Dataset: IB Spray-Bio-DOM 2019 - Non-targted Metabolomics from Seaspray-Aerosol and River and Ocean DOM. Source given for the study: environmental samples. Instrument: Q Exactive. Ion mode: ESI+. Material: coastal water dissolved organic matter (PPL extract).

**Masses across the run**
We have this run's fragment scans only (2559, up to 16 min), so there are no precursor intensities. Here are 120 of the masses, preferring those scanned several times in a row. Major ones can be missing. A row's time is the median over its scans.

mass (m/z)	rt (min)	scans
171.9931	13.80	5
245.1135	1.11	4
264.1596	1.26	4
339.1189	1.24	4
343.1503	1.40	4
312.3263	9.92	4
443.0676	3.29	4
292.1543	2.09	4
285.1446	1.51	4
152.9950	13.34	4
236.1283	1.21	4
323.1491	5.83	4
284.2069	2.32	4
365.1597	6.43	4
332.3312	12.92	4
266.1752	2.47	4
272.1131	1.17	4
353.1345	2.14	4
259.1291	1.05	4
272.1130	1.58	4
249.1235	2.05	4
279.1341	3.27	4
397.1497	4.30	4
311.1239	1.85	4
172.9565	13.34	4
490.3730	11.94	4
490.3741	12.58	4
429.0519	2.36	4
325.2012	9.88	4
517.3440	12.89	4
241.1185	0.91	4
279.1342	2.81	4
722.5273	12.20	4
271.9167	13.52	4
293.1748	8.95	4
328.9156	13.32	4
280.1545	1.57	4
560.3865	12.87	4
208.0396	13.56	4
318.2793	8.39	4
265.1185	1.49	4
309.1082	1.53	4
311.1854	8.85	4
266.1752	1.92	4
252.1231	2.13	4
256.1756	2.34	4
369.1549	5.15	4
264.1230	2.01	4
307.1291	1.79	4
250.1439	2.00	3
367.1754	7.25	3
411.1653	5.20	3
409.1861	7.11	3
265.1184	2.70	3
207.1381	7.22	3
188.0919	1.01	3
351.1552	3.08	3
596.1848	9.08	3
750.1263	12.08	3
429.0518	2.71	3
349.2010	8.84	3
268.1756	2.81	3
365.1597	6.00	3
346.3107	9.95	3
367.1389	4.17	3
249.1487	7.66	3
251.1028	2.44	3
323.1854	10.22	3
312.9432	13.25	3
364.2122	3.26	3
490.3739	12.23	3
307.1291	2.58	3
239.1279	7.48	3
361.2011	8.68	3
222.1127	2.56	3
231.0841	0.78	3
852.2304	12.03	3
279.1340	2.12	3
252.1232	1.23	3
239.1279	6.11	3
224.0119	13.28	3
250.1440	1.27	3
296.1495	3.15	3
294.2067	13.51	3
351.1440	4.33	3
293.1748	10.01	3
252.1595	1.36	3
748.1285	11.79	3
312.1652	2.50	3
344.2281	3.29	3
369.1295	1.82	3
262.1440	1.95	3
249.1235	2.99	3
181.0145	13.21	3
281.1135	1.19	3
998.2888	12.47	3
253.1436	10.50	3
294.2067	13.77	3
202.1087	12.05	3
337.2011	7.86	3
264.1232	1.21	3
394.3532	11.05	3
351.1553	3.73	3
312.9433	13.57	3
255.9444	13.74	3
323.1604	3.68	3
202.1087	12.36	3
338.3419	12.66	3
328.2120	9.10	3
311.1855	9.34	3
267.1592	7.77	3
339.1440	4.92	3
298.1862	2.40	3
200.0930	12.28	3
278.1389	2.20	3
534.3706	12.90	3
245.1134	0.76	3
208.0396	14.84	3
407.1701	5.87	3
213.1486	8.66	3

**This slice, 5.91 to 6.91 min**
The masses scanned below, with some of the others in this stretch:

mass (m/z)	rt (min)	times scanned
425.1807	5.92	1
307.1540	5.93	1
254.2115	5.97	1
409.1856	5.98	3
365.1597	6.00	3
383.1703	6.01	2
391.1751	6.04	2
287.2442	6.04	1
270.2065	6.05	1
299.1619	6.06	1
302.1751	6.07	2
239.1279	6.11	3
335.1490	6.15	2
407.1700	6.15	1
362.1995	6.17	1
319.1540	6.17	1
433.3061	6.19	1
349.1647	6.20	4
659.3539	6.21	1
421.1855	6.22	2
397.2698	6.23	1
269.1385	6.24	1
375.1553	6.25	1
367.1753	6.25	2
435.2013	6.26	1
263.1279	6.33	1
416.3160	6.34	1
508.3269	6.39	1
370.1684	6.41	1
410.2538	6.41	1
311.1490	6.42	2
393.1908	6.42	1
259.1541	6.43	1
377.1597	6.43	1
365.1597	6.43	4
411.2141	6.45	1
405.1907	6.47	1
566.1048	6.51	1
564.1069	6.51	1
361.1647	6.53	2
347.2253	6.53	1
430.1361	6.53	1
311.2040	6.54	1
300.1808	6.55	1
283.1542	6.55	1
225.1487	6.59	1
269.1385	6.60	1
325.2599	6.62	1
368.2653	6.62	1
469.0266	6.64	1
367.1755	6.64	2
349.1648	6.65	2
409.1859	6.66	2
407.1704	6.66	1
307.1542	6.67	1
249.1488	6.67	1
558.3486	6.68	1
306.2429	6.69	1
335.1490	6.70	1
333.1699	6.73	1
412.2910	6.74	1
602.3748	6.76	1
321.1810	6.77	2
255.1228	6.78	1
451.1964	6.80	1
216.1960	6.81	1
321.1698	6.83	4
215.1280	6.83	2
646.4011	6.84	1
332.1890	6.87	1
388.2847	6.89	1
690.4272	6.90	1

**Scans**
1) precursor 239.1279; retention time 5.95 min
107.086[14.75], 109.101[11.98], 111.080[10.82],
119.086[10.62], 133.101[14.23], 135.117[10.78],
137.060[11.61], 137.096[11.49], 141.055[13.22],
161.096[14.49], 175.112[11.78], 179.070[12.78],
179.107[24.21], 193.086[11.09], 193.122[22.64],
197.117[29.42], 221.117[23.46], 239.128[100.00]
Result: Likely formula C13H18O4 ([M+H]+, ion C13H19O4+). Estimated probability 0.92.
Assigned peaks:
107.086 = C8H11+ loss of C5H8O4
109.101 = C8H13+ loss of C5H6O4
111.080 = C7H11O+ loss of C6H8O3
119.086 = C9H11+ loss of C4H8O4
133.101 = C10H13+ loss of C3H6O4
135.117 = C10H15+ loss of C3H4O4
137.060 = C8H9O2+ loss of C5H10O2
137.096 = C9H13O+ loss of C4H6O3
141.055 = C7H9O3+ loss of C6H10O
161.096 = C11H13O+ loss of C2H6O3
175.112 = C12H15O+ loss of CH2O2 + H2O
179.070 = C10H11O3+ loss of C3H8O
179.107 = C11H15O2+ loss of C2H4O2
193.086 = C11H13O3+ loss of C2H6O
193.122 = C12H17O2+ loss of CH2O2
197.117 = C11H17O3+ loss of C2H2O
221.117 = C13H17O3+ loss of H2O
239.128 = precursor

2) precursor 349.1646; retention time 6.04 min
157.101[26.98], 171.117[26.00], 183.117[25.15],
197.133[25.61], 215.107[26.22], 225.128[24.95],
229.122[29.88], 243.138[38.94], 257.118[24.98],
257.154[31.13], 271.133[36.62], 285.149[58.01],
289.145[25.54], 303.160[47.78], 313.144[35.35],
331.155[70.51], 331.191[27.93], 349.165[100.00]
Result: Likely formula C19H24O6 ([M+H]+, ion C19H25O6+). Estimated probability 0.90.
Assigned peaks:
157.101 = C12H13+ loss of C7H12O6
171.117 = C13H15+ loss of C6H10O6
183.117 = C14H15+ loss of C5H10O6
197.133 = C15H17+ loss of C4H8O6
215.107 = C14H15O2+ loss of C5H10O4
225.128 = C16H17O+ loss of C3H8O5
229.122 = C15H17O2+ loss of C4H8O4
243.138 = C16H19O2+ loss of C3H6O4
257.118 = C16H17O3+ loss of C3H8O3
257.154 = C17H21O2+ loss of C2H4O4
271.133 = C17H19O3+ loss of C2H6O3
285.149 = C18H21O3+ loss of CH2O2 + H2O
289.145 = C17H21O4+ loss of C2H4O2
303.160 = C18H23O4+ loss of CH2O2
313.144 = C19H21O4+ loss of 2 H2O
331.155 = C19H23O5+ loss of H2O
349.165 = precursor

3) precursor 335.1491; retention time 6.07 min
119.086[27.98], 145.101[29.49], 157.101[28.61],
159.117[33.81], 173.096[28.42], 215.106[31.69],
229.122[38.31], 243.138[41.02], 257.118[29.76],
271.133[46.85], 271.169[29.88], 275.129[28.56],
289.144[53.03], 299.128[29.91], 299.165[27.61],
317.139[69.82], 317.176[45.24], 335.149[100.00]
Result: The ion is C18H23O6+. Estimated probability 1.00.
Assigned peaks:
119.086 = C9H11+
145.101 = C11H13+ loss of C7H10O6
157.101 = C12H13+ loss of C6H10O6
159.117 = C12H15+ loss of C6H8O6
173.096 = C12H13O+ loss of C6H10O5
215.106 = C14H15O2+ loss of C4H8O4
229.122 = C15H17O2+ loss of C3H6O4
243.138 = C16H19O2+ loss of C2H4O4
257.118 = C16H17O3+ loss of C2H6O3
271.133 = C17H19O3+ loss of CH2O2 + H2O
275.129 = C16H19O4+ loss of C2H4O2
289.144 = C17H21O4+ loss of CH2O2
299.128 = C18H19O4+ loss of 2 H2O
317.139 = C18H21O5+ loss of H2O
335.149 = precursor

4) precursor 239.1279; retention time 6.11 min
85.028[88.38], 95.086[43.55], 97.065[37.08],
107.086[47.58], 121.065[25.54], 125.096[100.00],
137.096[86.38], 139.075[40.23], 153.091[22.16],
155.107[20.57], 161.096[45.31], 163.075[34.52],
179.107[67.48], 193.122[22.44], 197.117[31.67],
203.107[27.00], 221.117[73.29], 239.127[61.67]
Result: Likely formula C13H18O4 ([M+H]+, ion C13H19O4+). Estimated probability 0.96.
Assigned peaks:
85.028 = C4H5O2+ loss of C9H14O2
95.086 = C7H11+ loss of C6H8O4
97.065 = C6H9O+ loss of C7H10O3
107.086 = C8H11+ loss of C5H8O4
121.065 = C8H9O+ loss of C5H10O3
125.096 = C8H13O+ loss of C5H6O3
137.096 = C9H13O+ loss of C4H6O3
139.075 = C8H11O2+ loss of C5H8O2
153.091 = C9H13O2+ loss of C4H6O2
155.107 = C9H15O2+ loss of C4H4O2
161.096 = C11H13O+ loss of C2H6O3
163.075 = C10H11O2+ loss of C3H8O2
179.107 = C11H15O2+ loss of C2H4O2
193.122 = C12H17O2+ loss of CH2O2
197.117 = C11H17O3+ loss of C2H2O
203.107 = C13H15O2+ loss of 2 H2O
221.117 = C13H17O3+ loss of H2O
239.127 = precursor

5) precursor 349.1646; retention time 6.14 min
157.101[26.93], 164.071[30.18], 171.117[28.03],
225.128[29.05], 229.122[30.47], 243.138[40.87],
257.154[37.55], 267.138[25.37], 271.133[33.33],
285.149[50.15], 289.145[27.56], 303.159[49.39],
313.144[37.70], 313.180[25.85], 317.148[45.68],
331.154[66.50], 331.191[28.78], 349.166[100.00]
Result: The ion is C19H25O6+. Estimated probability 1.00.
Assigned peaks:
157.101 = C12H13+ loss of C7H12O6
171.117 = C13H15+ loss of C6H10O6
225.128 = C16H17O+ loss of C3H8O5
229.122 = C15H17O2+ loss of C4H8O4
243.138 = C16H19O2+ loss of C3H6O4
257.154 = C17H21O2+ loss of C2H4O4
267.138 = C18H19O2+
271.133 = C17H19O3+ loss of C2H6O3
285.149 = C18H21O3+ loss of CH2O2 + H2O
303.159 = C18H23O4+ loss of CH2O2
313.144 = C19H21O4+ loss of 2 H2O
331.154 = C19H23O5+ loss of H2O
349.166 = precursor

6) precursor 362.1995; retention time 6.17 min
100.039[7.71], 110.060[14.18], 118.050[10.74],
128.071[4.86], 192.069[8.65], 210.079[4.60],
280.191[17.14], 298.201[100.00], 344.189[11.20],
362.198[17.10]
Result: Formula only (level 4): ion C17H32NO5S+; adduct uncertain.
Assigned peaks:
100.039 = C4H6NO2+
110.060 = C6H8NO+
118.050 = C4H8NO3+
128.071 = C6H10NO2+
192.069 = C7H14NO3S+ loss of C10H18O2
210.079 = C7H16NO4S+ loss of C10H16O
280.191 = C16H26NO3+
298.201 = C16H28NO4+ loss of CH4OS
344.189 = C17H30NO4S+ loss of H2O
362.198 = precursor

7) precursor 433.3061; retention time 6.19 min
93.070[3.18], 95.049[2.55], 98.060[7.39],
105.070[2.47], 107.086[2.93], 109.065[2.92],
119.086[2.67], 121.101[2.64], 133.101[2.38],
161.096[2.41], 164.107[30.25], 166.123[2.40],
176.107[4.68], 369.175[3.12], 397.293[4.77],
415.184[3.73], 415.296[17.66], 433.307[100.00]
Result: The ion is C25H41N2O4+. Estimated probability 1.00.
Assigned peaks:
93.070 = C7H9+
95.049 = C6H7O+
98.060 = C5H8NO+
105.070 = C8H9+
107.086 = C8H11+
109.065 = C7H9O+
119.086 = C9H11+
121.101 = C9H13+
133.101 = C10H13+
161.096 = C11H13O+
164.107 = C10H14NO+
166.123 = C10H16NO+
176.107 = C11H14NO+
415.296 = C25H39N2O3+ loss of H2O
433.307 = precursor

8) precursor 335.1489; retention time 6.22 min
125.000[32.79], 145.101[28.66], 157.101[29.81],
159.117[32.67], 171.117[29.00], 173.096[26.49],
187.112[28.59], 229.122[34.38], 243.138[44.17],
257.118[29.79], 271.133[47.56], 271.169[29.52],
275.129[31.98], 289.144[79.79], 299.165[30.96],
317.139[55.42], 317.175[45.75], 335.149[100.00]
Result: The ion is C18H23O6+. Estimated probability 1.00.
Assigned peaks:
145.101 = C11H13+ loss of C7H10O6
157.101 = C12H13+ loss of C6H10O6
159.117 = C12H15+ loss of C6H8O6
171.117 = C13H15+ loss of C5H8O6
173.096 = C12H13O+ loss of C6H10O5
187.112 = C13H15O+ loss of C5H8O5
229.122 = C15H17O2+ loss of C3H6O4
243.138 = C16H19O2+ loss of C2H4O4
257.118 = C16H17O3+ loss of C2H6O3
271.133 = C17H19O3+ loss of CH2O2 + H2O
275.129 = C16H19O4+ loss of C2H4O2
289.144 = C17H21O4+ loss of CH2O2
317.139 = C18H21O5+ loss of H2O
335.149 = precursor

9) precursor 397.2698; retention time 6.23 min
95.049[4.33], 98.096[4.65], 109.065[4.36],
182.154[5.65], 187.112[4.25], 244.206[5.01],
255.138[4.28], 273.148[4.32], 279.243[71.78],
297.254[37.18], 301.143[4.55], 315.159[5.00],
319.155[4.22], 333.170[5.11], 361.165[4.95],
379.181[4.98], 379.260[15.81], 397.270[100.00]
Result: Likely formula C21H36N2O5 ([M+H]+, ion C21H37N2O5+). Estimated probability 0.82.
Assigned peaks:
95.049 = C6H7O+
98.096 = C6H12N+
109.065 = C7H9O+
182.154 = C11H20NO+
187.112 = C13H15O+
244.206 = C17H26N+ loss of C4H11NO5
279.243 = C17H31N2O+ loss of C4H6O4
297.254 = C17H33N2O2+ loss of C4H4O3
379.260 = C21H35N2O4+ loss of H2O
397.270 = precursor

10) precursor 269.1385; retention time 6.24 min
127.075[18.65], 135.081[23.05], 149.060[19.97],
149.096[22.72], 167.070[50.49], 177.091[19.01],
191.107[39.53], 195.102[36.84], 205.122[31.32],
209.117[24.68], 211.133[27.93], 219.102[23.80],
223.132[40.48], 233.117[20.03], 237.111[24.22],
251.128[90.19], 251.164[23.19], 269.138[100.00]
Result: The ion is C14H21O5+. Estimated probability 1.00.
Assigned peaks:
127.075 = C7H11O2+ loss of C7H10O3
135.081 = C9H11O+ loss of C5H10O4
149.060 = C9H9O2+ loss of C5H12O3
149.096 = C10H13O+ loss of C4H8O4
167.070 = C9H11O3+ loss of C5H10O2
177.091 = C11H13O2+ loss of C3H8O3
191.107 = C12H15O2+ loss of C2H6O3
195.102 = C11H15O3+ loss of C3H6O2
205.122 = C13H17O2+ loss of CH2O2 + H2O
209.117 = C12H17O3+ loss of C2H4O2
211.133 = C12H19O3+ loss of C2H2O2
219.102 = C13H15O3+
223.132 = C13H19O3+ loss of CH2O2
233.117 = C14H17O3+ loss of 2 H2O
237.111 = C13H17O4+ loss of CH4O
251.128 = C14H19O4+ loss of H2O
269.138 = precursor

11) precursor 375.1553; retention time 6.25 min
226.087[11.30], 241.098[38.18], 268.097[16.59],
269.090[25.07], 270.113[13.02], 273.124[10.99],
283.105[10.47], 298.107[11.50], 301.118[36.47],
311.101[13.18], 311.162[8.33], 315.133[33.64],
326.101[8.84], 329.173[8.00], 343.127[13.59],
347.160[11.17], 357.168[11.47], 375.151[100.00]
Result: Mass differences fit CO to 347.160, C2H4O2 to 315.133.

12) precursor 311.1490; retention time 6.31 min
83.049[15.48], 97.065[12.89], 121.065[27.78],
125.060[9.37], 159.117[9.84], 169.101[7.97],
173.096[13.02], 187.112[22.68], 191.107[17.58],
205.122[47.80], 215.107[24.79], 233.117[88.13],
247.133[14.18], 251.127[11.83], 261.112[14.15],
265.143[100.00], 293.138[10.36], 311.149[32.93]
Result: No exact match. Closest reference: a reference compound, COC(=O)C1=CC(O)C23OOC1CC2(C)CCC3C(C)C ([M+H]+ 297.1697), shifted by +13.9793 (+O -H2). Formula C16H22O6, [M+H]+. Treat the relationship as a lead only.
Assigned peaks:
83.049 = C5H7O+
97.065 = C6H9O+
121.065 = C8H9O+ loss of C8H14O5
159.117 = C12H15+ loss of C4H8O6
173.096 = C12H13O+ loss of C4H10O5
187.112 = C13H15O+ loss of C3H8O5
191.107 = C12H15O2+ loss of C4H8O4
205.122 = C13H17O2+ loss of C3H6O4
215.107 = C14H15O2+
233.117 = C14H17O3+ loss of C2H6O3
247.133 = C15H19O3+ loss of CH2O2 + H2O
261.112 = C15H17O4+
265.143 = C15H21O4+ loss of CH2O2
293.138 = C16H21O5+ loss of H2O
311.149 = precursor

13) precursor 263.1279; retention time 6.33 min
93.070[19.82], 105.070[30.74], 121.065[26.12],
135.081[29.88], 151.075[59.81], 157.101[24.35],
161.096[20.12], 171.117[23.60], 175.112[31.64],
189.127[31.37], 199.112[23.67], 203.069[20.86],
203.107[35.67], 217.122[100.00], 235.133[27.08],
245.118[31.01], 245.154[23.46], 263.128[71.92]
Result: The ion is C15H19O4+. Estimated probability 1.00.
Assigned peaks:
93.070 = C7H9+ loss of C8H10O4
105.070 = C8H9+ loss of C7H10O4
121.065 = C8H9O+ loss of C7H10O3
135.081 = C9H11O+ loss of C6H8O3
151.075 = C9H11O2+ loss of C6H8O2
157.101 = C12H13+ loss of C3H6O4
161.096 = C11H13O+ loss of C4H6O3
171.117 = C13H15+ loss of C2H4O4
175.112 = C12H15O+ loss of C3H4O3
189.127 = C13H17O+ loss of C2H2O3
199.112 = C14H15O+ loss of CH2O2 + H2O
203.107 = C13H15O2+ loss of C2H4O2
217.122 = C14H17O2+ loss of CH2O2
235.133 = C14H19O3+ loss of CO
245.118 = C15H17O3+ loss of H2O
263.128 = precursor

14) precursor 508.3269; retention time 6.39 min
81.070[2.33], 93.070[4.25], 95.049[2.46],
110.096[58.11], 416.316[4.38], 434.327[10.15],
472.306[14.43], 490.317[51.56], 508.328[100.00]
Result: The ion is C28H46NO7+. Estimated probability 1.00.
Assigned peaks:
81.070 = C6H9+
93.070 = C7H9+
95.049 = C6H7O+
110.096 = C7H12N+
416.316 = C26H42NO3+ loss of C2H4O4
434.327 = C26H44NO4+ loss of C2H2O3
472.306 = C28H42NO5+ loss of 2 H2O
490.317 = C28H44NO6+ loss of H2O
508.328 = precursor

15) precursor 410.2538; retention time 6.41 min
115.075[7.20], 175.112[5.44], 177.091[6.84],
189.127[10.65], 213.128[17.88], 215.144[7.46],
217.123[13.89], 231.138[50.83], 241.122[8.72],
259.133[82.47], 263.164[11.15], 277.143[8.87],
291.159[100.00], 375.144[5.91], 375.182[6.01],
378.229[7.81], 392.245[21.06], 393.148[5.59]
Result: Likely formula C22H32O6 ([M+NH4]+, ion C22H36NO6+). Estimated probability 0.96. Likely class: Prenol lipids.
Assigned peaks:
115.075 = C6H11O2+
175.112 = C12H15O+
177.091 = C11H13O2+
189.127 = C13H17O+
213.128 = C15H17O+
215.144 = C15H19O+ loss of C7H17NO5
217.123 = C14H17O2+ loss of C8H19NO4
231.138 = C15H19O2+ loss of C7H17NO4
263.164 = C16H23O3+ loss of C6H13NO3
277.143 = C16H21O4+ loss of C6H15NO2
291.159 = C17H23O4+ loss of C5H13NO2
378.229 = C21H32NO5+ loss of CH4O

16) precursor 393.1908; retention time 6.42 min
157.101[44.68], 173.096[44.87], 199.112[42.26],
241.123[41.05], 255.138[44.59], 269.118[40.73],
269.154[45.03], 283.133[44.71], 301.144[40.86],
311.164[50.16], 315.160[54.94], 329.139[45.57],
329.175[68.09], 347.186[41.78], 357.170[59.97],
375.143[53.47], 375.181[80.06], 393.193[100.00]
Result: Likely formula C21H28O7 ([M+H]+, ion C21H29O7+). Estimated probability 0.88. Likely class: Prenol lipids.
Assigned peaks:
157.101 = C12H13+
173.096 = C12H13O+
199.112 = C14H15O+ loss of C7H14O6
241.123 = C16H17O2+ loss of C5H12O5
255.138 = C17H19O2+ loss of C4H10O5
269.154 = C18H21O2+ loss of C3H8O5
283.133 = C18H19O3+
301.144 = C18H21O4+ loss of C3H8O3
311.164 = C20H23O3+
315.160 = C19H23O4+ loss of C2H6O3
329.139 = C19H21O5+
329.175 = C20H25O4+ loss of CH2O2 + H2O
347.186 = C20H27O5+ loss of CH2O2
357.170 = C21H25O5+ loss of 2 H2O
375.181 = C21H27O6+ loss of H2O
393.193 = precursor

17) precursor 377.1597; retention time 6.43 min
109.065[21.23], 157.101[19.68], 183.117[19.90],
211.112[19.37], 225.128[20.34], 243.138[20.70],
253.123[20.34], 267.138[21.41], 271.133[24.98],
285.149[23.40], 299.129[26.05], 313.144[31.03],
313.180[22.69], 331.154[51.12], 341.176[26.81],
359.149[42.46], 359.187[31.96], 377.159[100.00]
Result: The ion is C20H25O7+. Estimated probability 1.00.
Assigned peaks:
109.065 = C7H9O+
157.101 = C12H13+
183.117 = C14H15+ loss of C6H10O7
211.112 = C15H15O+ loss of C5H10O6
225.128 = C16H17O+ loss of C4H8O6
243.138 = C16H19O2+ loss of C4H6O5
253.123 = C17H17O2+ loss of C3H8O5
267.138 = C18H19O2+ loss of C2H6O5
271.133 = C17H19O3+ loss of C3H6O4
285.149 = C18H21O3+ loss of C2H4O4
299.129 = C18H19O4+ loss of C2H6O3
313.144 = C19H21O4+ loss of CH2O2 + H2O
331.154 = C19H23O5+ loss of CH2O2
359.149 = C20H23O6+ loss of H2O
377.159 = precursor

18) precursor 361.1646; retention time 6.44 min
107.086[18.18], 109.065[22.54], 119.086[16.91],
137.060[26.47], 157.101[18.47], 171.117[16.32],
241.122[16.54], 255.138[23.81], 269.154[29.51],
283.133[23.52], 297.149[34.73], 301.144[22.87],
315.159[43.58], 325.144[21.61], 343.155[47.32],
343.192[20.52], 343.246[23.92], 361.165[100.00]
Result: The ion is C20H25O6+. Estimated probability 1.00.
Assigned peaks:
107.086 = C8H11+
109.065 = C7H9O+
119.086 = C9H11+
137.060 = C8H9O2+
157.101 = C12H13+
171.117 = C13H15+ loss of C7H10O6
241.122 = C16H17O2+ loss of C4H8O4
255.138 = C17H19O2+ loss of C3H6O4
269.154 = C18H21O2+ loss of C2H4O4
283.133 = C18H19O3+ loss of C2H6O3
297.149 = C19H21O3+ loss of CH2O2 + H2O
301.144 = C18H21O4+ loss of C2H4O2
315.159 = C19H23O4+ loss of CH2O2
325.144 = C20H21O4+ loss of 2 H2O
343.155 = C20H23O5+ loss of H2O
361.165 = precursor

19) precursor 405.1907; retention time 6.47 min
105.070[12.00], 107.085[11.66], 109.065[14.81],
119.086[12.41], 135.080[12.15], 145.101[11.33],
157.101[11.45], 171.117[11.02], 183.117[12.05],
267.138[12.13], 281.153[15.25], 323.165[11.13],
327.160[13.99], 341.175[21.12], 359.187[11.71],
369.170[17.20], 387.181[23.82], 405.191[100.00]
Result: Likely formula C22H28O7 ([M+H]+, ion C22H29O7+). Estimated probability 0.83.
Assigned peaks:
105.070 = C8H9+
107.085 = C8H11+
109.065 = C7H9O+
119.086 = C9H11+
135.080 = C9H11O+
145.101 = C11H13+
157.101 = C12H13+
171.117 = C13H15+
183.117 = C14H15+
267.138 = C18H19O2+ loss of C4H10O5
281.153 = C19H21O2+ loss of C3H8O5
323.165 = C21H23O3+
327.160 = C20H23O4+ loss of C2H6O3
341.175 = C21H25O4+ loss of CH2O2 + H2O
369.170 = C22H25O5+ loss of 2 H2O
387.181 = C22H27O6+ loss of H2O
405.191 = precursor

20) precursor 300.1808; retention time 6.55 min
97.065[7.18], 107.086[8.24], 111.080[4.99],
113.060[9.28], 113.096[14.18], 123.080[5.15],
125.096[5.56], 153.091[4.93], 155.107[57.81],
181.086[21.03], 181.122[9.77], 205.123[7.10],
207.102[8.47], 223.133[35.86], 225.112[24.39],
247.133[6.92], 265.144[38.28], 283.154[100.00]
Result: Likely formula C15H22O5 ([M+NH4]+, ion C15H26NO5+). Estimated probability 0.99.
Assigned peaks:
97.065 = C6H9O+
107.086 = C8H11+ loss of C7H15NO5
111.080 = C7H11O+ loss of C8H15NO4
113.060 = C6H9O2+ loss of C9H17NO3
113.096 = C7H13O+ loss of C8H13NO4
123.080 = C8H11O+ loss of C7H15NO4
125.096 = C8H13O+ loss of C7H13NO4
153.091 = C9H13O2+ loss of C6H13NO3
155.107 = C9H15O2+ loss of C6H11NO3
181.086 = C10H13O3+ loss of C5H13NO2
181.122 = C11H17O2+ loss of C4H9NO3
205.123 = C13H17O2+
207.102 = C12H15O3+
223.133 = C13H19O3+ loss of C2H7NO2
225.112 = C12H17O4+ loss of C3H9NO
247.133 = C15H19O3+ loss of 2 H2O + NH3
265.144 = C15H21O4+ loss of H2O + NH3
283.154 = C15H23O5+ loss of NH3

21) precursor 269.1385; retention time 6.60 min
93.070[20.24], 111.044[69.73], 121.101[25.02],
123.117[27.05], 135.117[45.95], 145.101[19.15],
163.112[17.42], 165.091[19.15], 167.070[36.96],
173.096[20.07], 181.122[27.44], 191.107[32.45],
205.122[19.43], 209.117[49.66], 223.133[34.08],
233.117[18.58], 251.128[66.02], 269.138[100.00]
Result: The ion is C14H21O5+. Estimated probability 1.00.
Assigned peaks:
93.070 = C7H9+ loss of C7H12O5
111.044 = C6H7O2+ loss of C8H14O3
121.101 = C9H13+ loss of C5H8O5
123.117 = C9H15+ loss of C5H6O5
135.117 = C10H15+ loss of C4H6O5
145.101 = C11H13+ loss of C3H8O5
163.112 = C11H15O+ loss of C3H6O4
165.091 = C10H13O2+ loss of C4H8O3
167.070 = C9H11O3+ loss of C5H10O2
173.096 = C12H13O+
181.122 = C11H17O2+ loss of C3H4O3
191.107 = C12H15O2+ loss of C2H6O3
205.122 = C13H17O2+ loss of CH2O2 + H2O
209.117 = C12H17O3+ loss of C2H4O2
223.133 = C13H19O3+ loss of CH2O2
233.117 = C14H17O3+ loss of 2 H2O
251.128 = C14H19O4+ loss of H2O
269.138 = precursor

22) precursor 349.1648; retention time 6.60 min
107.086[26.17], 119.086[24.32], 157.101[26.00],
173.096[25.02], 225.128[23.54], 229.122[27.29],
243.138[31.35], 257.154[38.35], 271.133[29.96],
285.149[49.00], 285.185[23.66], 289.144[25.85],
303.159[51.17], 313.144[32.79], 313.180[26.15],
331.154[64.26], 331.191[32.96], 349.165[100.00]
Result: The ion is C19H25O6+. Estimated probability 1.00.
Assigned peaks:
107.086 = C8H11+
119.086 = C9H11+
157.101 = C12H13+ loss of C7H12O6
173.096 = C12H13O+ loss of C7H12O5
225.128 = C16H17O+ loss of C3H8O5
229.122 = C15H17O2+ loss of C4H8O4
243.138 = C16H19O2+ loss of C3H6O4
257.154 = C17H21O2+ loss of C2H4O4
271.133 = C17H19O3+ loss of C2H6O3
285.149 = C18H21O3+ loss of CH2O2 + H2O
289.144 = C17H21O4+ loss of C2H4O2
303.159 = C18H23O4+ loss of CH2O2
313.144 = C19H21O4+ loss of 2 H2O
331.154 = C19H23O5+ loss of H2O
349.165 = precursor

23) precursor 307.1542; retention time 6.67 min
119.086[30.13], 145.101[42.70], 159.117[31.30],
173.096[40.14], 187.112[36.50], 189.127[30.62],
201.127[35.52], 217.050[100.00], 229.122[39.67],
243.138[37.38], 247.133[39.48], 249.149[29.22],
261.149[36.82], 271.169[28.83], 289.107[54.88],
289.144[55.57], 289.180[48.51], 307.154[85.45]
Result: Likely formula C17H22O5 ([M+H]+, ion C17H23O5+). Estimated probability 0.73.
Candidates for C17H22O5 [M+H]+, with the chance of each:
Tenulin, CC1CC2OC(=O)C3(C)C2C(OC3(C)O)C2(C)C(=O)C=CC12 (0.34)
Arnicolide A, CC(=O)OC1C2C(CC(C)C3C=CC(=O)C31C)OC(=O)C2C (0.08)
other (0.58)
Assigned peaks:
119.086 = C9H11+ loss of C8H12O5
145.101 = C11H13+ loss of C6H10O5
159.117 = C12H15+ loss of C5H8O5
173.096 = C12H13O+ loss of C5H10O4
187.112 = C13H15O+ loss of C4H8O4
189.127 = C13H17O+ loss of C4H6O4
201.127 = C14H17O+ loss of C3H6O4
229.122 = C15H17O2+ loss of C2H6O3
243.138 = C16H19O2+ loss of CH2O2 + H2O
247.133 = C15H19O3+ loss of C2H4O2
249.149 = C15H21O3+ loss of C2H2O2
261.149 = C16H21O3+ loss of CH2O2
289.144 = C17H21O4+ loss of H2O
307.154 = precursor

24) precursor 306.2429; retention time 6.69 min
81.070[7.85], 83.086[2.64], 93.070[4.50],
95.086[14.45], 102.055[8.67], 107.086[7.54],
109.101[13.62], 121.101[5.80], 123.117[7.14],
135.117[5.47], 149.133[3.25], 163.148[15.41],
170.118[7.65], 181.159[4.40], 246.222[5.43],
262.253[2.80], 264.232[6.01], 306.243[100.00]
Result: The ion is C19H32NO2+. Estimated probability 0.99.
Assigned peaks:
81.070 = C6H9+
83.086 = C6H11+
93.070 = C7H9+
95.086 = C7H11+
102.055 = C4H8NO2+
107.086 = C8H11+ loss of C11H21NO2
109.101 = C8H13+ loss of C11H19NO2
121.101 = C9H13+ loss of C10H19NO2
123.117 = C9H15+ loss of C10H17NO2
135.117 = C10H15+ loss of C9H17NO2
149.133 = C11H17+ loss of C8H15NO2
163.148 = C12H19+ loss of C7H13NO2
170.118 = C9H16NO2+ loss of C10H16
181.159 = C12H21O+ loss of C7H11NO
246.222 = C17H28N+ loss of C2H4O2
262.253 = C18H32N+ loss of CO2
264.232 = C17H30NO+ loss of C2H2O
306.243 = precursor

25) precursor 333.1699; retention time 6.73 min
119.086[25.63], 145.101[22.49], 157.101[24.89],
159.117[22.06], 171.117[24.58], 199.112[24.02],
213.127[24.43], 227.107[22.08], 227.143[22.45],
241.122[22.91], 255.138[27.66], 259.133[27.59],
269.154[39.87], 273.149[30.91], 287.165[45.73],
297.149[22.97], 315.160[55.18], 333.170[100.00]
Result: The ion is C19H25O5+. Estimated probability 1.00.
Assigned peaks:
119.086 = C9H11+
145.101 = C11H13+ loss of C8H12O5
157.101 = C12H13+ loss of C7H12O5
159.117 = C12H15+ loss of C7H10O5
171.117 = C13H15+ loss of C6H10O5
199.112 = C14H15O+ loss of C5H10O4
213.127 = C15H17O+ loss of C4H8O4
227.107 = C15H15O2+ loss of C4H10O3
227.143 = C16H19O+ loss of C3H6O4
241.122 = C16H17O2+ loss of C3H8O3
255.138 = C17H19O2+ loss of C2H6O3
259.133 = C16H19O3+ loss of C3H6O2
269.154 = C18H21O2+ loss of CH2O2 + H2O
273.149 = C17H21O3+ loss of C2H4O2
287.165 = C18H23O3+ loss of CH2O2
297.149 = C19H21O3+ loss of 2 H2O
315.160 = C19H23O4+ loss of H2O
333.170 = precursor

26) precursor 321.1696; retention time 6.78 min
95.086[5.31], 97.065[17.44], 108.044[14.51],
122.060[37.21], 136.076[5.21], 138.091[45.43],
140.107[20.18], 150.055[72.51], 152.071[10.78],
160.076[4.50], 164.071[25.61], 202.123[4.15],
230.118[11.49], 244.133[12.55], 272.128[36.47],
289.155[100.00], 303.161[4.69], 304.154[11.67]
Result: Likely calcium adduct ion: CaC12H29N2O5+. Estimated probability 0.59.

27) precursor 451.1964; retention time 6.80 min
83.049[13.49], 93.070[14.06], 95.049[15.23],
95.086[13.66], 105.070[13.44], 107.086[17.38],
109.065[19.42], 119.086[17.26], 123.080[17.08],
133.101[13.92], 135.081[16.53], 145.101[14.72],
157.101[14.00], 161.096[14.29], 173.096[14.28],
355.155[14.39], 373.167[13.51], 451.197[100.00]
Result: The ion is C23H31O9+. Estimated probability 1.00.
Assigned peaks:
83.049 = C5H7O+
93.070 = C7H9+
95.049 = C6H7O+
95.086 = C7H11+
105.070 = C8H9+
107.086 = C8H11+
109.065 = C7H9O+
119.086 = C9H11+
123.080 = C8H11O+
133.101 = C10H13+
135.081 = C9H11O+
145.101 = C11H13+
157.101 = C12H13+
161.096 = C11H13O+
173.096 = C12H13O+
355.155 = C21H23O5+
451.197 = precursor

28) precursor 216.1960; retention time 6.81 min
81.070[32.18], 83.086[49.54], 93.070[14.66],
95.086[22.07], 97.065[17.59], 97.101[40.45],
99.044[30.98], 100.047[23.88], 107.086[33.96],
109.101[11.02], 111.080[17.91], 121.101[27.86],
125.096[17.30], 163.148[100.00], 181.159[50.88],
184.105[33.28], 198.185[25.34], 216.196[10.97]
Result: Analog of 3-hydroxylauric acid (CCCCCCCCCC(O)CC(=O)O); mass difference -0.9840, +HN -O. Ion C12H26NO2+, neutral C12H25NO2. Probably O replaced by NH (such as acid to amide); the site is not known. The scaffold is a hypothesis.
Assigned peaks:
81.070 = C6H9+
83.086 = C6H11+ loss of C6H15NO2
93.070 = C7H9+
95.086 = C7H11+
97.065 = C6H9O+
97.101 = C7H13+ loss of C5H13NO2
107.086 = C8H11+
109.101 = C8H13+
111.080 = C7H11O+
121.101 = C9H13+
163.148 = C12H19+ loss of 2 H2O + NH3
181.159 = C12H21O+ loss of H2O + NH3
198.185 = C12H24NO+ loss of H2O
216.196 = precursor

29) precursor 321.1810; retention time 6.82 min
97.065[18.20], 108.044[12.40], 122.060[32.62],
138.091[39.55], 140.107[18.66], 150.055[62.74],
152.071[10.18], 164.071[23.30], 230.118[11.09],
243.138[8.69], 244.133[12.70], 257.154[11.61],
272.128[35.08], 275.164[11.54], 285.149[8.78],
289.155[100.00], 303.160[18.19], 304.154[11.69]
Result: The ion is C17H25N2O4+. Estimated probability 0.93.
Assigned peaks:
97.065 = C6H9O+
108.044 = C6H6NO+
122.060 = C7H8NO+ loss of C10H17NO3
138.091 = C8H12NO+ loss of C9H13NO3
140.107 = C8H14NO+ loss of C9H11NO3
150.055 = C8H8NO2+ loss of C9H17NO2
152.071 = C8H10NO2+ loss of C9H15NO2
164.071 = C9H10NO2+ loss of C8H15NO2
230.118 = C14H16NO2+ loss of C3H9NO2
243.138 = C16H19O2+ loss of CH6N2O2
244.133 = C15H18NO2+ loss of C2H7NO2
272.128 = C16H18NO3+
289.155 = C16H21N2O3+ loss of CH4O
304.154 = C17H22NO4+ loss of NH3

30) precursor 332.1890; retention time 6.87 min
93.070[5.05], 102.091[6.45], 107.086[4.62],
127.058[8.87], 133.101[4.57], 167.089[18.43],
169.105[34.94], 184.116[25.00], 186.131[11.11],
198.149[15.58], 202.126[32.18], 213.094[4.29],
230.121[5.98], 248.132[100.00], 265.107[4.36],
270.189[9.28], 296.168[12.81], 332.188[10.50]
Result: Likely formula C16H29NO4S ([M+H]+, ion C16H30NO4S+). Estimated probability 0.91.
Assigned peaks:
93.070 = C7H9+
102.091 = C5H12NO+
107.086 = C8H11+
127.058 = C7H11S+
133.101 = C10H13+
167.089 = C10H15S+ loss of C6H15NO4
169.105 = C10H17S+ loss of C6H13NO4
184.116 = C10H18NS+ loss of C6H12O4
186.131 = C10H20NS+ loss of C6H10O4
198.149 = C11H20NO2+ loss of C5H10O2S
202.126 = C10H20NOS+ loss of C6H10O3
213.094 = C11H17O2S+ loss of C5H13NO2
230.121 = C11H20NO2S+ loss of C5H10O2
248.132 = C11H22NO3S+ loss of C5H8O
270.189 = C15H28NOS+ loss of CH2O3
296.168 = C16H26NO2S+ loss of 2 H2O
332.188 = precursor

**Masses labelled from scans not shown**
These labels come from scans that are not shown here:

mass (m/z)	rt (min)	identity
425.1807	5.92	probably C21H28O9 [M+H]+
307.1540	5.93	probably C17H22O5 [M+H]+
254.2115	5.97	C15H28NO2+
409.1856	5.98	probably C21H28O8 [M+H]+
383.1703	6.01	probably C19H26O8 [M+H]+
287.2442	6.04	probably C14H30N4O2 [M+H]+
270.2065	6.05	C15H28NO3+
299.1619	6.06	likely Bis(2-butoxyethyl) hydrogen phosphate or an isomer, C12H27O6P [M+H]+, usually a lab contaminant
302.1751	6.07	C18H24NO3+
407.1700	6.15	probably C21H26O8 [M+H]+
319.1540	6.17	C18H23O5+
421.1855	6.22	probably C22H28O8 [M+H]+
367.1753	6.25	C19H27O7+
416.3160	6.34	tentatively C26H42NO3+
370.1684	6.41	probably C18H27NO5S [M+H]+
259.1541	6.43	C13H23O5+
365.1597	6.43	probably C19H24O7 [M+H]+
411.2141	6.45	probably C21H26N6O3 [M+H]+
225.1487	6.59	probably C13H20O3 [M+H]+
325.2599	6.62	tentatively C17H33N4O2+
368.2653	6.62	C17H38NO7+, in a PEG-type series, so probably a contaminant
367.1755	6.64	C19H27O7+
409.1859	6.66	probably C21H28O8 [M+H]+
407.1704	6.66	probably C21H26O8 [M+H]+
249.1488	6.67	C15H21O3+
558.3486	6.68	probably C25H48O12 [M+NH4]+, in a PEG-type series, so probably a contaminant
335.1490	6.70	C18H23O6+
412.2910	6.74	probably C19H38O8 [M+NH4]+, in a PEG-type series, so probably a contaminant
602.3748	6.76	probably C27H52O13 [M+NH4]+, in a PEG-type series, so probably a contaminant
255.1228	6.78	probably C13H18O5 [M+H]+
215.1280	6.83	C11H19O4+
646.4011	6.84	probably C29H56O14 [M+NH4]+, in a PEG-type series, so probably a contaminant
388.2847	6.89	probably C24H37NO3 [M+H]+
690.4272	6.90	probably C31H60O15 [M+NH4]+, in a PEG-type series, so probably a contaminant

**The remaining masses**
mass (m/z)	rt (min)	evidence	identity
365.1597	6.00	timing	probably [M+H-H2O]+ of the molecule that gives 383.1703 (C19H26O8)
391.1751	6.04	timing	probably [M+H-H2O]+ of the molecule that gives 409.1856 (C21H28O8)
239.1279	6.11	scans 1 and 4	probably C13H18O4 [M+H]+
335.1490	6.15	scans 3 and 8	C18H23O6+
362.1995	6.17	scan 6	C17H32NO5S+
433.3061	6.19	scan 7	C25H41N2O4+
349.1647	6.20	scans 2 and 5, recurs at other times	probably C19H24O6 [M+H]+ (perhaps background, or a peak's tail)
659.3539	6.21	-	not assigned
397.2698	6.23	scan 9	probably C21H36N2O5 [M+H]+
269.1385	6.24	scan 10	C14H21O5+
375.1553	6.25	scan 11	not assigned
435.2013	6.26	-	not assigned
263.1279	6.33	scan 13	C15H19O4+
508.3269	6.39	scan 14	C28H46NO7+
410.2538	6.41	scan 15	probably C22H32O6 [M+NH4]+
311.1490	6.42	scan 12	probably C16H22O6 [M+H]+
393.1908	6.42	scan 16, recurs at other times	probably C21H28O7 [M+H]+ (perhaps background, or a peak's tail)
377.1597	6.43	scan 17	C20H25O7+
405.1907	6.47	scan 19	probably C22H28O7 [M+H]+
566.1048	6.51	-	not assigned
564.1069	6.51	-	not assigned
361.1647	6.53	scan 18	C20H25O6+
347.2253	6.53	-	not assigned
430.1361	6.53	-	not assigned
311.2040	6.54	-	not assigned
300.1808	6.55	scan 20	probably C15H22O5 [M+NH4]+
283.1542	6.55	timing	probably [M+H]+ of the molecule that gives 300.1808 (C15H22O5)
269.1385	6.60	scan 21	C14H21O5+
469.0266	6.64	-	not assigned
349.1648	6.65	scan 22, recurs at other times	C19H25O6+ (perhaps background, or a peak's tail)
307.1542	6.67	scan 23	probably C17H22O5 [M+H]+
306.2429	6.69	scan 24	C19H32NO2+
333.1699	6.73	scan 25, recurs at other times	C19H25O5+ (perhaps background, or a peak's tail)
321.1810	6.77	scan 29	C17H25N2O4+
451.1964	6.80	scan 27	C23H31O9+
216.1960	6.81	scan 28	C12H26NO2+
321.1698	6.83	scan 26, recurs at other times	probably a calcium adduct ion (perhaps background, or a peak's tail)
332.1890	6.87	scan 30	probably C16H29NO4S [M+H]+

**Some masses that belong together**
- At 5.98 min, 2 masses probably come from one molecule, C21H28O8: 409.1856 [M+H]+ and 391.1751 [M+H-H2O]+.
- At 6.01 min, 2 masses probably come from one molecule, C19H26O8: 383.1703 [M+H]+ and 365.1597 [M+H-H2O]+.
- At 6.55 min, 2 masses probably come from one molecule, C15H22O5: 300.1808 [M+NH4]+ and 283.1542 [M+H]+.